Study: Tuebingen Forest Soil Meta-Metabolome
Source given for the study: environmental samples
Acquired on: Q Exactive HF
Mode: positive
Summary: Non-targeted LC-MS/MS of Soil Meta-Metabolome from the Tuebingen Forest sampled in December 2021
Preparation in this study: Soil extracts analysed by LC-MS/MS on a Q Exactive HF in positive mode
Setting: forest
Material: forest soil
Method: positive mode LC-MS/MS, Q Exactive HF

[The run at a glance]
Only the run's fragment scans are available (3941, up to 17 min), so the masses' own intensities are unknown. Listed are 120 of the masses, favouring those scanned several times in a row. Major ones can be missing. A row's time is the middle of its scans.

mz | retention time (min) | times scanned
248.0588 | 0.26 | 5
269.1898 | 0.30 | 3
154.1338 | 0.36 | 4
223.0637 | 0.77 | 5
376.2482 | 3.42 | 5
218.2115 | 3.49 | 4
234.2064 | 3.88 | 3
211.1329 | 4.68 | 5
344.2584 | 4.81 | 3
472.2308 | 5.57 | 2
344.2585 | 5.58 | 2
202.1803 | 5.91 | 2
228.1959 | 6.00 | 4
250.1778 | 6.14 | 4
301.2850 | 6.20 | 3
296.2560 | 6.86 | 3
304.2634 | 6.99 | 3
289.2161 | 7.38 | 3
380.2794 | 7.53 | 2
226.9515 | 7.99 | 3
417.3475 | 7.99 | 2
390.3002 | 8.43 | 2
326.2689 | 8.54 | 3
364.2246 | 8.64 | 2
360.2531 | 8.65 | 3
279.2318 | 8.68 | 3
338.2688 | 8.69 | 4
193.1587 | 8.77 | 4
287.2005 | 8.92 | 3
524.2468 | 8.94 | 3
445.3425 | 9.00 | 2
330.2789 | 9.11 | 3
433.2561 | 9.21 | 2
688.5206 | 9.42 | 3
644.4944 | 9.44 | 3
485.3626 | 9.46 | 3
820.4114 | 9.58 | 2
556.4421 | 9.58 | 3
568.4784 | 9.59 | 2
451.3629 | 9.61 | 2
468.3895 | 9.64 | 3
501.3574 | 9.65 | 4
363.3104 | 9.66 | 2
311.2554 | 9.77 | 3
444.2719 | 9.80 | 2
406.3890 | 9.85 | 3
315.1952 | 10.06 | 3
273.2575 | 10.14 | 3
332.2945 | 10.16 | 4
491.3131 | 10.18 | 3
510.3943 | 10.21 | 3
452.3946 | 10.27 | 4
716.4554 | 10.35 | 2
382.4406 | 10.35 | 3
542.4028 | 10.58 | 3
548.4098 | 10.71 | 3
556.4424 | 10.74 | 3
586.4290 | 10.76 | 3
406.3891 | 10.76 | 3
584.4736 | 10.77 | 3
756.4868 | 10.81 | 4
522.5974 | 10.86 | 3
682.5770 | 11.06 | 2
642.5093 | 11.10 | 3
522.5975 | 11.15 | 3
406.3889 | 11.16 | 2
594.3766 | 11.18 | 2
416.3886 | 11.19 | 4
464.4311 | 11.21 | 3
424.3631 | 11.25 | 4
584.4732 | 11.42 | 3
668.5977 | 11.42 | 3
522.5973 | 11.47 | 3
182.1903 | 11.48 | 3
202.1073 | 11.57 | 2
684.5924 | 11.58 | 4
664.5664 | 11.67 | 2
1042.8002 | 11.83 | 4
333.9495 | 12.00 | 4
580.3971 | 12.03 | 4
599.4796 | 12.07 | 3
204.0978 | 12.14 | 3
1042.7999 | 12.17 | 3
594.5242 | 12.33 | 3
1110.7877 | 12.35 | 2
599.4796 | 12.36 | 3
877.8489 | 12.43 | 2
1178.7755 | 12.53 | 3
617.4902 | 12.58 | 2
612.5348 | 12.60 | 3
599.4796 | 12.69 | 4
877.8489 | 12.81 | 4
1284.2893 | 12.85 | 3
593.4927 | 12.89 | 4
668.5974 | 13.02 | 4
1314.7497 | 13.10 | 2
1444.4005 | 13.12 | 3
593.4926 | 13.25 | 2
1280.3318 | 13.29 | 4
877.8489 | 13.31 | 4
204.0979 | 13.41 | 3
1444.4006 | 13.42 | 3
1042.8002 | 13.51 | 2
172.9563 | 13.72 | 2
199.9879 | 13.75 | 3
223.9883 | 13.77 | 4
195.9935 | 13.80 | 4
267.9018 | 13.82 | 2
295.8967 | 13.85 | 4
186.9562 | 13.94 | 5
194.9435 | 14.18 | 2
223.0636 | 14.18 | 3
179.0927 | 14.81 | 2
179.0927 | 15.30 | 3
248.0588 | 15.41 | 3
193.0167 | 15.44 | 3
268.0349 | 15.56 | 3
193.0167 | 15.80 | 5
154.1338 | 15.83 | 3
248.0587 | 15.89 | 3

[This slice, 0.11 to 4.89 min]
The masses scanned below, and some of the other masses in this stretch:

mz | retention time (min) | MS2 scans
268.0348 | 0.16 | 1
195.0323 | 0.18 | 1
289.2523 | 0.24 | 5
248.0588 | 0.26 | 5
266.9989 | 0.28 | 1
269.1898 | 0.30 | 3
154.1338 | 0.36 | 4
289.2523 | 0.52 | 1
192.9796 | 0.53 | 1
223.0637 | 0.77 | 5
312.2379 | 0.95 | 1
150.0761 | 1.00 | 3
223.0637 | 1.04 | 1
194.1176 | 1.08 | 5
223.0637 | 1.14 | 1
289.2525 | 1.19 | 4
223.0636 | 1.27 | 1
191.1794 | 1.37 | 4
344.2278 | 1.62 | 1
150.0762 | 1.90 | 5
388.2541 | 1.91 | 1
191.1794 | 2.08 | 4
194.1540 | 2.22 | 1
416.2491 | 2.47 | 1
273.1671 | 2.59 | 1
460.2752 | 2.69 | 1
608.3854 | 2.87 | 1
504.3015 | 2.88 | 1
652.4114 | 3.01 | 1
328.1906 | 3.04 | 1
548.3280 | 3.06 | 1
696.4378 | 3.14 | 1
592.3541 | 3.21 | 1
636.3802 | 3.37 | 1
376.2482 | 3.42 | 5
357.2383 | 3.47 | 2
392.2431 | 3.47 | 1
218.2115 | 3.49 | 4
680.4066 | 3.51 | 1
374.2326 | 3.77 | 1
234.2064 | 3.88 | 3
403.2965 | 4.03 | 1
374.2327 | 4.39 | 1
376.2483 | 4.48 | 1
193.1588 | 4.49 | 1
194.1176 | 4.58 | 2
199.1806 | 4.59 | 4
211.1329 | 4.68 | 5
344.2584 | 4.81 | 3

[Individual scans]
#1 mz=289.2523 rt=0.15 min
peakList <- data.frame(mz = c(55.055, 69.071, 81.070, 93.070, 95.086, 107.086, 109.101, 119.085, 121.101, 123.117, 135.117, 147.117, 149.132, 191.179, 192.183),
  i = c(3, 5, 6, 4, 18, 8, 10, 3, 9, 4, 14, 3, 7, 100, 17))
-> Composition C20H33O+; not identified further.
Peaks:
  69.071 = C5H9+
  81.070 = C6H9+
  95.086 = C7H11+ loss of C13H22O
  107.086 = C8H11+ loss of C12H22O
  109.101 = C8H13+ loss of C12H20O
  121.101 = C9H13+ loss of C11H20O
  135.117 = C10H15+ loss of C10H18O
  149.132 = C11H17+ loss of C9H16O
  191.179 = C14H23+ loss of C6H10O

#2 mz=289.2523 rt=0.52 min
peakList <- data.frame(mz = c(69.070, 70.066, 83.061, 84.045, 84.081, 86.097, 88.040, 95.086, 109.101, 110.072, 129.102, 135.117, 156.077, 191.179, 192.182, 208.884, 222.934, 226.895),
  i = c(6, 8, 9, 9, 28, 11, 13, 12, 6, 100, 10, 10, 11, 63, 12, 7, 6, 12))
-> Low-mass fragments fit 135.117 C10H15+, 109.101 C8H13+, 95.086 C7H11+, 88.040 C3H6NO2+, 86.097 C5H12N+, 84.081 C5H10N+, 84.045 C4H6NO+, 83.061 C4H7N2+, 69.070 C5H9+. Commonly read as 84.081 (lysine or pipecolate immonium), though other structures fit. No formula scored well. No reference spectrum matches.

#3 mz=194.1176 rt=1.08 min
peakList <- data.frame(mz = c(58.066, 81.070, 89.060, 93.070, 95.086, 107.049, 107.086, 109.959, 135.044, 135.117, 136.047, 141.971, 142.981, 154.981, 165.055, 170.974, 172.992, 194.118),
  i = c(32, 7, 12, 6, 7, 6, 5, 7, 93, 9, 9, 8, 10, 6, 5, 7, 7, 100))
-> Composition C11H16NO2+; not identified further.
Peaks:
  58.066 = C3H8N+ loss of C8H8O2
  81.070 = C6H9+ loss of C5H7NO2
  93.070 = C7H9+ loss of C4H7NO2
  95.086 = C7H11+ loss of C4H5NO2
  107.049 = C7H7O+ loss of C4H9NO
  107.086 = C8H11+ loss of C3H5NO2
  135.044 = C8H7O2+ loss of C3H9N
  135.117 = C10H15+ loss of CHNO2
  194.118 = precursor

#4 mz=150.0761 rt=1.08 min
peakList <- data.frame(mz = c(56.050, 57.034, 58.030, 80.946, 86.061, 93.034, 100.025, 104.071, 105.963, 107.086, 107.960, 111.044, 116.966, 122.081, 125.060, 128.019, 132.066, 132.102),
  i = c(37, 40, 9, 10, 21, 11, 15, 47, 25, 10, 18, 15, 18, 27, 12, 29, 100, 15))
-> C5H12NO4+; most likely C5H11NO4 as [M+H]+. No structure assigned.
Peaks:
  56.050 = C3H6N+ loss of C2H6O4
  57.034 = C3H5O+ loss of C2H7NO3
  58.030 = C2H4NO+ loss of C3H8O3
  86.061 = C4H8NO+ loss of CH2O2 + H2O
  104.071 = C4H10NO2+ loss of CH2O2
  122.081 = C4H12NO3+ loss of CO
  132.066 = C5H10NO3+ loss of H2O

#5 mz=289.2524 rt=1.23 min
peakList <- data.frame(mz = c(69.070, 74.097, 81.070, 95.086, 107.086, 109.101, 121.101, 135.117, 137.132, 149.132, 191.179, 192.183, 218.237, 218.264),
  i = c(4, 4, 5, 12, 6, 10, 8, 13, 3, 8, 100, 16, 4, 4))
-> Composition C20H33O+; not identified further.
Peaks:
  81.070 = C6H9+
  95.086 = C7H11+ loss of C13H22O
  107.086 = C8H11+ loss of C12H22O
  109.101 = C8H13+ loss of C12H20O
  121.101 = C9H13+ loss of C11H20O
  135.117 = C10H15+ loss of C10H18O
  149.132 = C11H17+ loss of C9H16O
  191.179 = C14H23+ loss of C6H10O

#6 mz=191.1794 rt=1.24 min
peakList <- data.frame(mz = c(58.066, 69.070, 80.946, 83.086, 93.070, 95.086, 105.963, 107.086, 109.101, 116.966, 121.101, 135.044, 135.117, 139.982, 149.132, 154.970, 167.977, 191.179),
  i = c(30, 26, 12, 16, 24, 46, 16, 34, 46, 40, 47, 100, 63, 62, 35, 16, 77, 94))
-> Ion formula probably C14H23+.

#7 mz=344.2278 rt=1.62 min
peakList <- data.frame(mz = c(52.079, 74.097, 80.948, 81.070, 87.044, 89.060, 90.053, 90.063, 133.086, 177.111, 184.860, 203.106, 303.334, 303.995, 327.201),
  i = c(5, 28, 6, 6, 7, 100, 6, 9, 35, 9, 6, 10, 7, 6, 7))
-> Composition C14H34NO8+; not identified further. Class: Organooxygen compounds.
Peaks:
  81.070 = C6H9+
  87.044 = C4H7O2+
  89.060 = C4H9O2+
  133.086 = C6H13O3+

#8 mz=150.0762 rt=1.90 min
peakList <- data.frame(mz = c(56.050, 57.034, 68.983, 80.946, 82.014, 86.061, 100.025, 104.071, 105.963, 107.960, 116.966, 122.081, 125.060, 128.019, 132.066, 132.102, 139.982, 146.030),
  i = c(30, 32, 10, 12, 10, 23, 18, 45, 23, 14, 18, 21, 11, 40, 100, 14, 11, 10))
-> C5H12NO4+; most likely C5H11NO4 as [M+H]+. No structure assigned.
Peaks:
  56.050 = C3H6N+ loss of C2H6O4
  57.034 = C3H5O+ loss of C2H7NO3
  86.061 = C4H8NO+ loss of CH2O2 + H2O
  104.071 = C4H10NO2+ loss of CH2O2
  122.081 = C4H12NO3+ loss of CO
  132.066 = C5H10NO3+ loss of H2O

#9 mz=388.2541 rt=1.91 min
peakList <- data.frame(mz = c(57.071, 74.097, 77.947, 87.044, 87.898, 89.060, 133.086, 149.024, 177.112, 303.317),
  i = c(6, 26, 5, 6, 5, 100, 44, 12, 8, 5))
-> Composition C16H38NO9+; not identified further. Class: Organooxygen compounds.
Peaks:
  57.071 = C4H9+
  87.044 = C4H7O2+
  89.060 = C4H9O2+
  133.086 = C6H13O3+
  149.024 = C8H5O3+
  177.112 = C8H17O4+

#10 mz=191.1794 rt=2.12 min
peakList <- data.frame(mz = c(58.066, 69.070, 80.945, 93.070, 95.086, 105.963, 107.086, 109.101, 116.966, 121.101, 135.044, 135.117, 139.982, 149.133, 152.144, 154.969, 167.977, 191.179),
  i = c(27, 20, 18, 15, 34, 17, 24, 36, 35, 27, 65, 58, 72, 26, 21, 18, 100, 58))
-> Ion formula probably C14H23+. Some main peaks are unassigned, so the spectrum may be mixed.

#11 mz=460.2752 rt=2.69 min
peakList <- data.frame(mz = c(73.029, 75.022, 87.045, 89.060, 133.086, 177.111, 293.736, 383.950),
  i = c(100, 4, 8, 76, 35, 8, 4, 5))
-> C19H42NO11+; most likely C19H38O11 as [M+NH4]+. No structure assigned. Class: Carboxylic acids and derivatives.
Candidates for C19H38O11 [M+NH4]+, with the chance of each:
  O=COCCOCCOCCOCCOCCOCCOCCOCCOCCO (in silico), p=0.21
  none of these, p=0.79
Peaks:
  73.029 = C3H5O2+
  87.045 = C4H7O2+
  89.060 = C4H9O2+
  133.086 = C6H13O3+

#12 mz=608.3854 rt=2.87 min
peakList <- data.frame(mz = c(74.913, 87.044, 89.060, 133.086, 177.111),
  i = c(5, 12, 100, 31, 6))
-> [M+NH4]+ of C26H54O14: HO-PEG13-OH, OCCOCCOCCOCCOCCOCCOCCOCCOCCOCCOCCOCCOCCO.
Candidates for C26H54O14 [M+NH4]+, with the chance of each:
  HO-PEG13-OH, OCCOCCOCCOCCOCCOCCOCCOCCOCCOCCOCCOCCOCCO, p=0.97
  none of these, p=0.03
Peaks:
  87.044 = C4H7O2+
  89.060 = C4H9O2+ (*CCOCCO)
  133.086 = C6H13O3+ (*CCOCCOCCO)
  177.111 = C8H17O4+ (*CCOCCOCCOCCO)

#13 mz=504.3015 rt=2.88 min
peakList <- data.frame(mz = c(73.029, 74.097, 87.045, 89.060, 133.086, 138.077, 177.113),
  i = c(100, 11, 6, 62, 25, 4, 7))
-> C21H46NO12+; most likely C21H42O12 as [M+NH4]+. No structure assigned. Class: Carboxylic acids and derivatives.
Peaks:
  73.029 = C3H5O2+
  87.045 = C4H7O2+
  89.060 = C4H9O2+
  133.086 = C6H13O3+
  177.113 = C8H17O4+

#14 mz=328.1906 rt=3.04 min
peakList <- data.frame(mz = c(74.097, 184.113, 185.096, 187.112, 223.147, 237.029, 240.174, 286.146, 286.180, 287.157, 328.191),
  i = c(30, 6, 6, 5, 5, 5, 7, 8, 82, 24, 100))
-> Composition C20H26NO3+; not identified further.
Peaks:
  74.097 = C4H12N+
  184.113 = C13H14N+ loss of C7H12O3
  185.096 = C13H13O+ loss of C7H13NO2
  187.112 = C13H15O+ loss of C7H11NO2
  286.180 = C18H24NO2+ loss of C2H2O
  328.191 = precursor

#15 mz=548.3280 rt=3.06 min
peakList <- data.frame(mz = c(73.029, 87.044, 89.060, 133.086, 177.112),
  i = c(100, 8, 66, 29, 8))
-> C23H50NO13+; most likely C23H46O13 as [M+NH4]+. No structure assigned. Class: Carboxylic acids and derivatives.
Candidates for C23H46O13 [M+NH4]+, with the chance of each:
  O=COCCOCCOCCOCCOCCOCCOCCOCCOCCOCCOCCO (in silico), p=0.20
  none of these, p=0.80
Peaks:
  73.029 = C3H5O2+
  87.044 = C4H7O2+
  89.060 = C4H9O2+
  133.086 = C6H13O3+
  177.112 = C8H17O4+

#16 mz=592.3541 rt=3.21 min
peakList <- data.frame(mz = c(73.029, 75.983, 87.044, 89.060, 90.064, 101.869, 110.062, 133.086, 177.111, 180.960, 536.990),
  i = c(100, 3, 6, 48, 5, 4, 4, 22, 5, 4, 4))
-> C25H54NO14+; most likely C25H50O14 as [M+NH4]+. No structure assigned. Class: Carboxylic acids and derivatives.
Candidates for C25H50O14 [M+NH4]+, with the chance of each:
  O=COCCOCCOCCOCCOCCOCCOCCOCCOCCOCCOCCOCCO (in silico), p=0.19
  COC(=O)COCCOCCOCCOCCOCCOCCOCCOCCOCCOCCOCCO, p=0.05
  O=C(O)CCOCCOCCOCCOCCOCCOCCOCCOCCOCCOCCOCCO, p=0.04
  none of these, p=0.72
Peaks:
  73.029 = C3H5O2+
  87.044 = C4H7O2+
  89.060 = C4H9O2+
  133.086 = C6H13O3+
  177.111 = C8H17O4+

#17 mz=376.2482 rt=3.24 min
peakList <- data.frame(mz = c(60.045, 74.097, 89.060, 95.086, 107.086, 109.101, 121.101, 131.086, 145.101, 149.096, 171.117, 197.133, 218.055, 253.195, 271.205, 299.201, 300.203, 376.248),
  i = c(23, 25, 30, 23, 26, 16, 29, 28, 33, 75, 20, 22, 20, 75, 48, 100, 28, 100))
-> Composition C22H34NO4+; not identified further.
Peaks:
  95.086 = C7H11+
  107.086 = C8H11+
  109.101 = C8H13+
  121.101 = C9H13+
  131.086 = C10H11+
  145.101 = C11H13+
  149.096 = C10H13O+
  171.117 = C13H15+
  197.133 = C15H17+ loss of C7H17NO4
  253.195 = C19H25+ loss of C3H9NO4
  271.205 = C19H27O+ loss of C3H7NO3
  299.201 = C20H27O2+ loss of C2H7NO2
  376.248 = precursor

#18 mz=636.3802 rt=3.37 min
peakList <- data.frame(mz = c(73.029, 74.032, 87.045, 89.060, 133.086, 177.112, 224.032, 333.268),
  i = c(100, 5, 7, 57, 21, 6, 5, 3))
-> C27H58NO15+; most likely C27H54O15 as [M+NH4]+. No structure assigned. Class: Carboxylic acids and derivatives.
Candidates for C27H54O15 [M+NH4]+, with the chance of each:
  O=C(O)CCOCCOCCOCCOCCOCCOCCOCCOCCOCCOCCOCCOCCO, p=0.16
  O=COCCOCCOCCOCCOCCOCCOCCOCCOCCOCCOCCOCCOCCO (in silico), p=0.11
  COC(=O)COCCOCCOCCOCCOCCOCCOCCOCCOCCOCCOCCOCCO, p=0.07
  none of these, p=0.66
Peaks:
  73.029 = C3H5O2+
  87.045 = C4H7O2+
  89.060 = C4H9O2+
  133.086 = C6H13O3+
  177.112 = C8H17O4+

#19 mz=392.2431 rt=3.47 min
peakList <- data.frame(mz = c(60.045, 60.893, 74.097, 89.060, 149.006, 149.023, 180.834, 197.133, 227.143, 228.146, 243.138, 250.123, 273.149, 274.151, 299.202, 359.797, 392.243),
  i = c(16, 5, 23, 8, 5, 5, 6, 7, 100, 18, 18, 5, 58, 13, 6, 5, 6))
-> Ion formula probably C22H34NO5+.
Peaks:
  60.045 = C2H6NO+
  74.097 = C4H12N+
  149.023 = C8H5O3+
  197.133 = C15H17+ loss of C7H17NO5
  227.143 = C16H19O+ loss of C6H15NO4
  243.138 = C16H19O2+ loss of C6H15NO3
  273.149 = C17H21O3+ loss of C5H13NO2
  299.202 = C20H27O2+ loss of C2H7NO3
  392.243 = precursor

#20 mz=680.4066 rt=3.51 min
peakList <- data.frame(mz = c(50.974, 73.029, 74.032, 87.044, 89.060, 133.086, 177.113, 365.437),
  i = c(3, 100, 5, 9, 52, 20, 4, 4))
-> C29H62NO16+; most likely C29H58O16 as [M+NH4]+. No structure assigned. Class: Carboxylic acids and derivatives.
Candidates for C29H58O16 [M+NH4]+, with the chance of each:
  O=COCCOCCOCCOCCOCCOCCOCCOCCOCCOCCOCCOCCOCCOCCO (in silico), p=0.18
  O=C(O)CCOCCOCCOCCOCCOCCOCCOCCOCCOCCOCCOCCOCCOCCO, p=0.07
  COC(=O)COCCOCCOCCOCCOCCOCCOCCOCCOCCOCCOCCOCCOCCO, p=0.04
  none of these, p=0.71
Peaks:
  73.029 = C3H5O2+
  87.044 = C4H7O2+
  89.060 = C4H9O2+
  133.086 = C6H13O3+
  177.113 = C8H17O4+

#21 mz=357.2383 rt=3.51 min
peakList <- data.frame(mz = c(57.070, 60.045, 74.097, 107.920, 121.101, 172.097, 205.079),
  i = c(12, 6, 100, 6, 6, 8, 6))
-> Ion formula probably C18H33N2O5+.
Peaks:
  57.070 = C4H9+
  60.045 = C2H6NO+
  74.097 = C4H12N+
  121.101 = C9H13+
  172.097 = C8H14NO3+ loss of C10H19NO2

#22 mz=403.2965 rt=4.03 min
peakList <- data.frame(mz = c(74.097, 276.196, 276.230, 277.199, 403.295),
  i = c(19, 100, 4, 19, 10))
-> Low-mass fragments fit 74.097 C4H12N+. Candidate ion formulas, none certain: C24H39N2O3+, score 0.16. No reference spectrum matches.

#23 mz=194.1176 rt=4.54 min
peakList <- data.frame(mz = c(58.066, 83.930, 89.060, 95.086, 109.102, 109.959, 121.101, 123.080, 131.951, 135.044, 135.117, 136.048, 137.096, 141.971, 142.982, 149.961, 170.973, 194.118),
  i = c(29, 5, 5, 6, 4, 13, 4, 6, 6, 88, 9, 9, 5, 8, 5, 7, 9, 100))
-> Composition C11H16NO2+; not identified further.
Peaks:
  58.066 = C3H8N+ loss of C8H8O2
  95.086 = C7H11+ loss of C4H5NO2
  109.102 = C8H13+ loss of C3H3NO2
  121.101 = C9H13+ loss of C2H3NO2
  123.080 = C8H11O+ loss of C3H5NO
  135.044 = C8H7O2+ loss of C3H9N
  135.117 = C10H15+ loss of CHNO2
  137.096 = C9H13O+ loss of C2H3NO
  194.118 = precursor

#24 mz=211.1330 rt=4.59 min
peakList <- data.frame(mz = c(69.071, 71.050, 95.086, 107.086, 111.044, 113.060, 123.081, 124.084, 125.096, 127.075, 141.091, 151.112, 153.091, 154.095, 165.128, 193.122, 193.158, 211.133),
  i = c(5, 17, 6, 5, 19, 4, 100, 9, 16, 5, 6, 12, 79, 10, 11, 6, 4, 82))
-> Composition C12H19O3+; not identified further.
Peaks:
  69.071 = C5H9+ loss of C7H10O3
  71.050 = C4H7O+ loss of C8H12O2
  95.086 = C7H11+ loss of C5H8O3
  107.086 = C8H11+ loss of C4H8O3
  111.044 = C6H7O2+ loss of C6H12O
  123.081 = C8H11O+ loss of C4H8O2
  125.096 = C8H13O+ loss of C4H6O2
  127.075 = C7H11O2+ loss of C5H8O
  141.091 = C8H13O2+ loss of C4H6O
  151.112 = C10H15O+ loss of C2H4O2
  153.091 = C9H13O2+ loss of C3H6O
  165.128 = C11H17O+ loss of CH2O2
  193.122 = C12H17O2+ loss of H2O
  211.133 = precursor

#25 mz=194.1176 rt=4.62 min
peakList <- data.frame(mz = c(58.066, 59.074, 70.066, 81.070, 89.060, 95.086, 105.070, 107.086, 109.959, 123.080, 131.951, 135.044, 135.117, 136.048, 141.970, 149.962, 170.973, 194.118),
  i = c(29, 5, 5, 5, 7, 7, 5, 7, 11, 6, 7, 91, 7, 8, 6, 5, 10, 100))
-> Composition C11H16NO2+; not identified further.
Peaks:
  58.066 = C3H8N+ loss of C8H8O2
  70.066 = C4H8N+ loss of C7H8O2
  81.070 = C6H9+ loss of C5H7NO2
  95.086 = C7H11+ loss of C4H5NO2
  105.070 = C8H9+ loss of C3H7NO2
  107.086 = C8H11+ loss of C3H5NO2
  123.080 = C8H11O+ loss of C3H5NO
  135.044 = C8H7O2+ loss of C3H9N
  135.117 = C10H15+ loss of CHNO2
  194.118 = precursor

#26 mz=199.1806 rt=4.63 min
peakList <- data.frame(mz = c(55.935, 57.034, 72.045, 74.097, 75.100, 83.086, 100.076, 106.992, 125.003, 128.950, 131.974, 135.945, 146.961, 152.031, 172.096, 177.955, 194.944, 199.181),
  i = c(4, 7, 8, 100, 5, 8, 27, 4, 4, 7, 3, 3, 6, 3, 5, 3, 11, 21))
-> C11H23N2O+; most likely C11H22N2O as [M+H]+. No structure assigned. Class: Organic carbonic acids and derivatives.
Candidates for C11H22N2O [M+H]+, with the chance of each:
  3-cyclohexyl-1,1-diethylurea, CCN(CC)C(=O)NC1CCCCC1, p=0.45
  none of these, p=0.55
Peaks:
  57.034 = C3H5O+ loss of C8H18N2
  72.045 = C3H6NO+ loss of C8H17N
  74.097 = C4H12N+ loss of C7H11NO
  83.086 = C6H11+ loss of C5H12N2O
  100.076 = C5H10NO+ loss of C6H13N
  199.181 = precursor

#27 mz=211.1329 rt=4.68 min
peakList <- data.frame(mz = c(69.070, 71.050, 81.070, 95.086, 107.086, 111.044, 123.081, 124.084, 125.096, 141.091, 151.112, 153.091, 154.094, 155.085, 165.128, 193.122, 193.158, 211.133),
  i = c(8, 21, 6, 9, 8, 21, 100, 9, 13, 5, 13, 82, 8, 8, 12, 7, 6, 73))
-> Composition C12H19O3+; not identified further.
Peaks:
  69.070 = C5H9+ loss of C7H10O3
  71.050 = C4H7O+ loss of C8H12O2
  81.070 = C6H9+ loss of C6H10O3
  95.086 = C7H11+ loss of C5H8O3
  107.086 = C8H11+ loss of C4H8O3
  111.044 = C6H7O2+ loss of C6H12O
  123.081 = C8H11O+ loss of C4H8O2
  125.096 = C8H13O+ loss of C4H6O2
  141.091 = C8H13O2+ loss of C4H6O
  151.112 = C10H15O+ loss of C2H4O2
  153.091 = C9H13O2+ loss of C3H6O
  165.128 = C11H17O+ loss of CH2O2
  193.122 = C12H17O2+ loss of H2O
  211.133 = precursor

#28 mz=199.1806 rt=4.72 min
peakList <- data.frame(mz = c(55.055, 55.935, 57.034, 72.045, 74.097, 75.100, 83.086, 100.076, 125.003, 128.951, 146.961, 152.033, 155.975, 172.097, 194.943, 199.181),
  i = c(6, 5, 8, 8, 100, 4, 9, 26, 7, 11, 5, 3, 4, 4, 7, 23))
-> C11H23N2O+; most likely C11H22N2O as [M+H]+. No structure assigned. Class: Organic carbonic acids and derivatives.
Candidates for C11H22N2O [M+H]+, with the chance of each:
  3-cyclohexyl-1,1-diethylurea, CCN(CC)C(=O)NC1CCCCC1, p=0.45
  none of these, p=0.55
Peaks:
  55.055 = C4H7+ loss of C7H16N2O
  57.034 = C3H5O+ loss of C8H18N2
  72.045 = C3H6NO+ loss of C8H17N
  74.097 = C4H12N+ loss of C7H11NO
  83.086 = C6H11+ loss of C5H12N2O
  100.076 = C5H10NO+ loss of C6H13N
  199.181 = precursor

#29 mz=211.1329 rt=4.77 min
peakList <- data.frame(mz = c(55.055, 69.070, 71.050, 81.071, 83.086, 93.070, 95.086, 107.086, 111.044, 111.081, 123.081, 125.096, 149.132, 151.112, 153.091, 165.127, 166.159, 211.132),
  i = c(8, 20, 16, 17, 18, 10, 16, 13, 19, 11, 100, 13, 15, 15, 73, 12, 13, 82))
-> Composition C12H19O3+; not identified further.
Peaks:
  55.055 = C4H7+ loss of C8H12O3
  69.070 = C5H9+ loss of C7H10O3
  71.050 = C4H7O+ loss of C8H12O2
  81.071 = C6H9+ loss of C6H10O3
  83.086 = C6H11+ loss of C6H8O3
  93.070 = C7H9+ loss of C5H10O3
  95.086 = C7H11+ loss of C5H8O3
  107.086 = C8H11+ loss of C4H8O3
  111.044 = C6H7O2+ loss of C6H12O
  111.081 = C7H11O+ loss of C5H8O2
  123.081 = C8H11O+ loss of C4H8O2
  125.096 = C8H13O+ loss of C4H6O2
  149.132 = C11H17+ loss of CH2O3
  151.112 = C10H15O+ loss of C2H4O2
  153.091 = C9H13O2+ loss of C3H6O
  165.127 = C11H17O+ loss of CH2O2
  211.132 = precursor

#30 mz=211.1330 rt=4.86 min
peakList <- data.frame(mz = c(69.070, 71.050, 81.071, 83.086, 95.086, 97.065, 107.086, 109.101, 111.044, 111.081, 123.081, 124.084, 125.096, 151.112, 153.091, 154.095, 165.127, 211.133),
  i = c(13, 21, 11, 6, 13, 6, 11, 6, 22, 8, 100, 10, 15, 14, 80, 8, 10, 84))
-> Composition C12H19O3+; not identified further.
Peaks:
  69.070 = C5H9+ loss of C7H10O3
  71.050 = C4H7O+ loss of C8H12O2
  81.071 = C6H9+ loss of C6H10O3
  83.086 = C6H11+ loss of C6H8O3
  95.086 = C7H11+ loss of C5H8O3
  97.065 = C6H9O+ loss of C6H10O2
  107.086 = C8H11+ loss of C4H8O3
  109.101 = C8H13+ loss of C4H6O3
  111.044 = C6H7O2+ loss of C6H12O
  111.081 = C7H11O+ loss of C5H8O2
  123.081 = C8H11O+ loss of C4H8O2
  125.096 = C8H13O+ loss of C4H6O2
  151.112 = C10H15O+ loss of C2H4O2
  153.091 = C9H13O2+ loss of C3H6O
  165.127 = C11H17O+ loss of CH2O2
  211.133 = precursor

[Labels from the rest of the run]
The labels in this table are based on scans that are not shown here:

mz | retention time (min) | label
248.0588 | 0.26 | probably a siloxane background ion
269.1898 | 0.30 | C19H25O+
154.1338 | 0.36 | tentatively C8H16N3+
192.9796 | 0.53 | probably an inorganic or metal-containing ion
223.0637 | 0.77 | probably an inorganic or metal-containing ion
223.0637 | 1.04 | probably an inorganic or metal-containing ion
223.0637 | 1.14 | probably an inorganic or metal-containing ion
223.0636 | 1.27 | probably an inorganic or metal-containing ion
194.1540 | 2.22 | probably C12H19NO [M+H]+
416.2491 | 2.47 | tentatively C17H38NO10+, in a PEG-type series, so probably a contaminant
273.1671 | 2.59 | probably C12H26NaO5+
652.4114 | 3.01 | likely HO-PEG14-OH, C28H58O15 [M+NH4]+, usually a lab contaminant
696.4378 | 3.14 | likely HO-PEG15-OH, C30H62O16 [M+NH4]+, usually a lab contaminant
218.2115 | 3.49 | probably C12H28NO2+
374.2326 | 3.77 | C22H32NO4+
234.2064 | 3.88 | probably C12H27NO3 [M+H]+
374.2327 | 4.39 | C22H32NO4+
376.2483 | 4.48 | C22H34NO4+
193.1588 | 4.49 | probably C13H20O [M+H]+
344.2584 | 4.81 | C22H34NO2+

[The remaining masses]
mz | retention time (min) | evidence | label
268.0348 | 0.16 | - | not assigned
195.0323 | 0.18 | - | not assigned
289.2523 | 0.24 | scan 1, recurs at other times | C20H33O+ (perhaps background, or a peak's tail)
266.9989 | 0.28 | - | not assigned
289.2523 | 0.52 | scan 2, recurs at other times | not assigned (perhaps background, or a peak's tail)
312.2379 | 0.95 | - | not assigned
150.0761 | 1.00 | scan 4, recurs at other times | probably C5H11NO4 [M+H]+ (perhaps background, or a peak's tail)
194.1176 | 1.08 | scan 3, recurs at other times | C11H16NO2+ (perhaps background, or a peak's tail)
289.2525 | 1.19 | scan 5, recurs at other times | C20H33O+ (perhaps background, or a peak's tail)
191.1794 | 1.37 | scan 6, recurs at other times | tentatively C14H23+ (perhaps background, or a peak's tail)
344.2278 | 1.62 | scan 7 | C14H34NO8+
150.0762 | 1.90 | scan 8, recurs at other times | probably C5H11NO4 [M+H]+ (perhaps background, or a peak's tail)
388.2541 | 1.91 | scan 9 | C16H38NO9+
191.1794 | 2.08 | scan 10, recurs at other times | tentatively C14H23+ (the spectrum may be mixed) (perhaps background, or a peak's tail)
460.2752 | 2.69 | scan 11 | probably C19H38O11 [M+NH4]+, in a PEG-type series, so probably a contaminant
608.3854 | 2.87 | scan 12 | HO-PEG13-OH, C26H54O14 [M+NH4]+, usually a lab contaminant
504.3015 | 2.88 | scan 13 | probably C21H42O12 [M+NH4]+, in a PEG-type series, so probably a contaminant
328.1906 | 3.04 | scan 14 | C20H26NO3+
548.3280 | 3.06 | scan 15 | probably C23H46O13 [M+NH4]+, in a PEG-type series, so probably a contaminant
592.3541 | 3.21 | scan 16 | probably C25H50O14 [M+NH4]+, in a PEG-type series, so probably a contaminant
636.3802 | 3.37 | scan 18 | probably C27H54O15 [M+NH4]+, in a PEG-type series, so probably a contaminant
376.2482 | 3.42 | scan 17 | C22H34NO4+
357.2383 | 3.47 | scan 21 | tentatively C18H33N2O5+
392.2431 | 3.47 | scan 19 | tentatively C22H34NO5+
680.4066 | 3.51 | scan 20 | probably C29H58O16 [M+NH4]+, in a PEG-type series, so probably a contaminant
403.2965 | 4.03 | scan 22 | not assigned
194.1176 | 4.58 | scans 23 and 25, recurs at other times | C11H16NO2+ (perhaps background, or a peak's tail)
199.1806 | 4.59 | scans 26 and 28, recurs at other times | probably C11H22N2O [M+H]+ (perhaps background, or a peak's tail)
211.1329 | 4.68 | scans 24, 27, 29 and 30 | C12H19O3+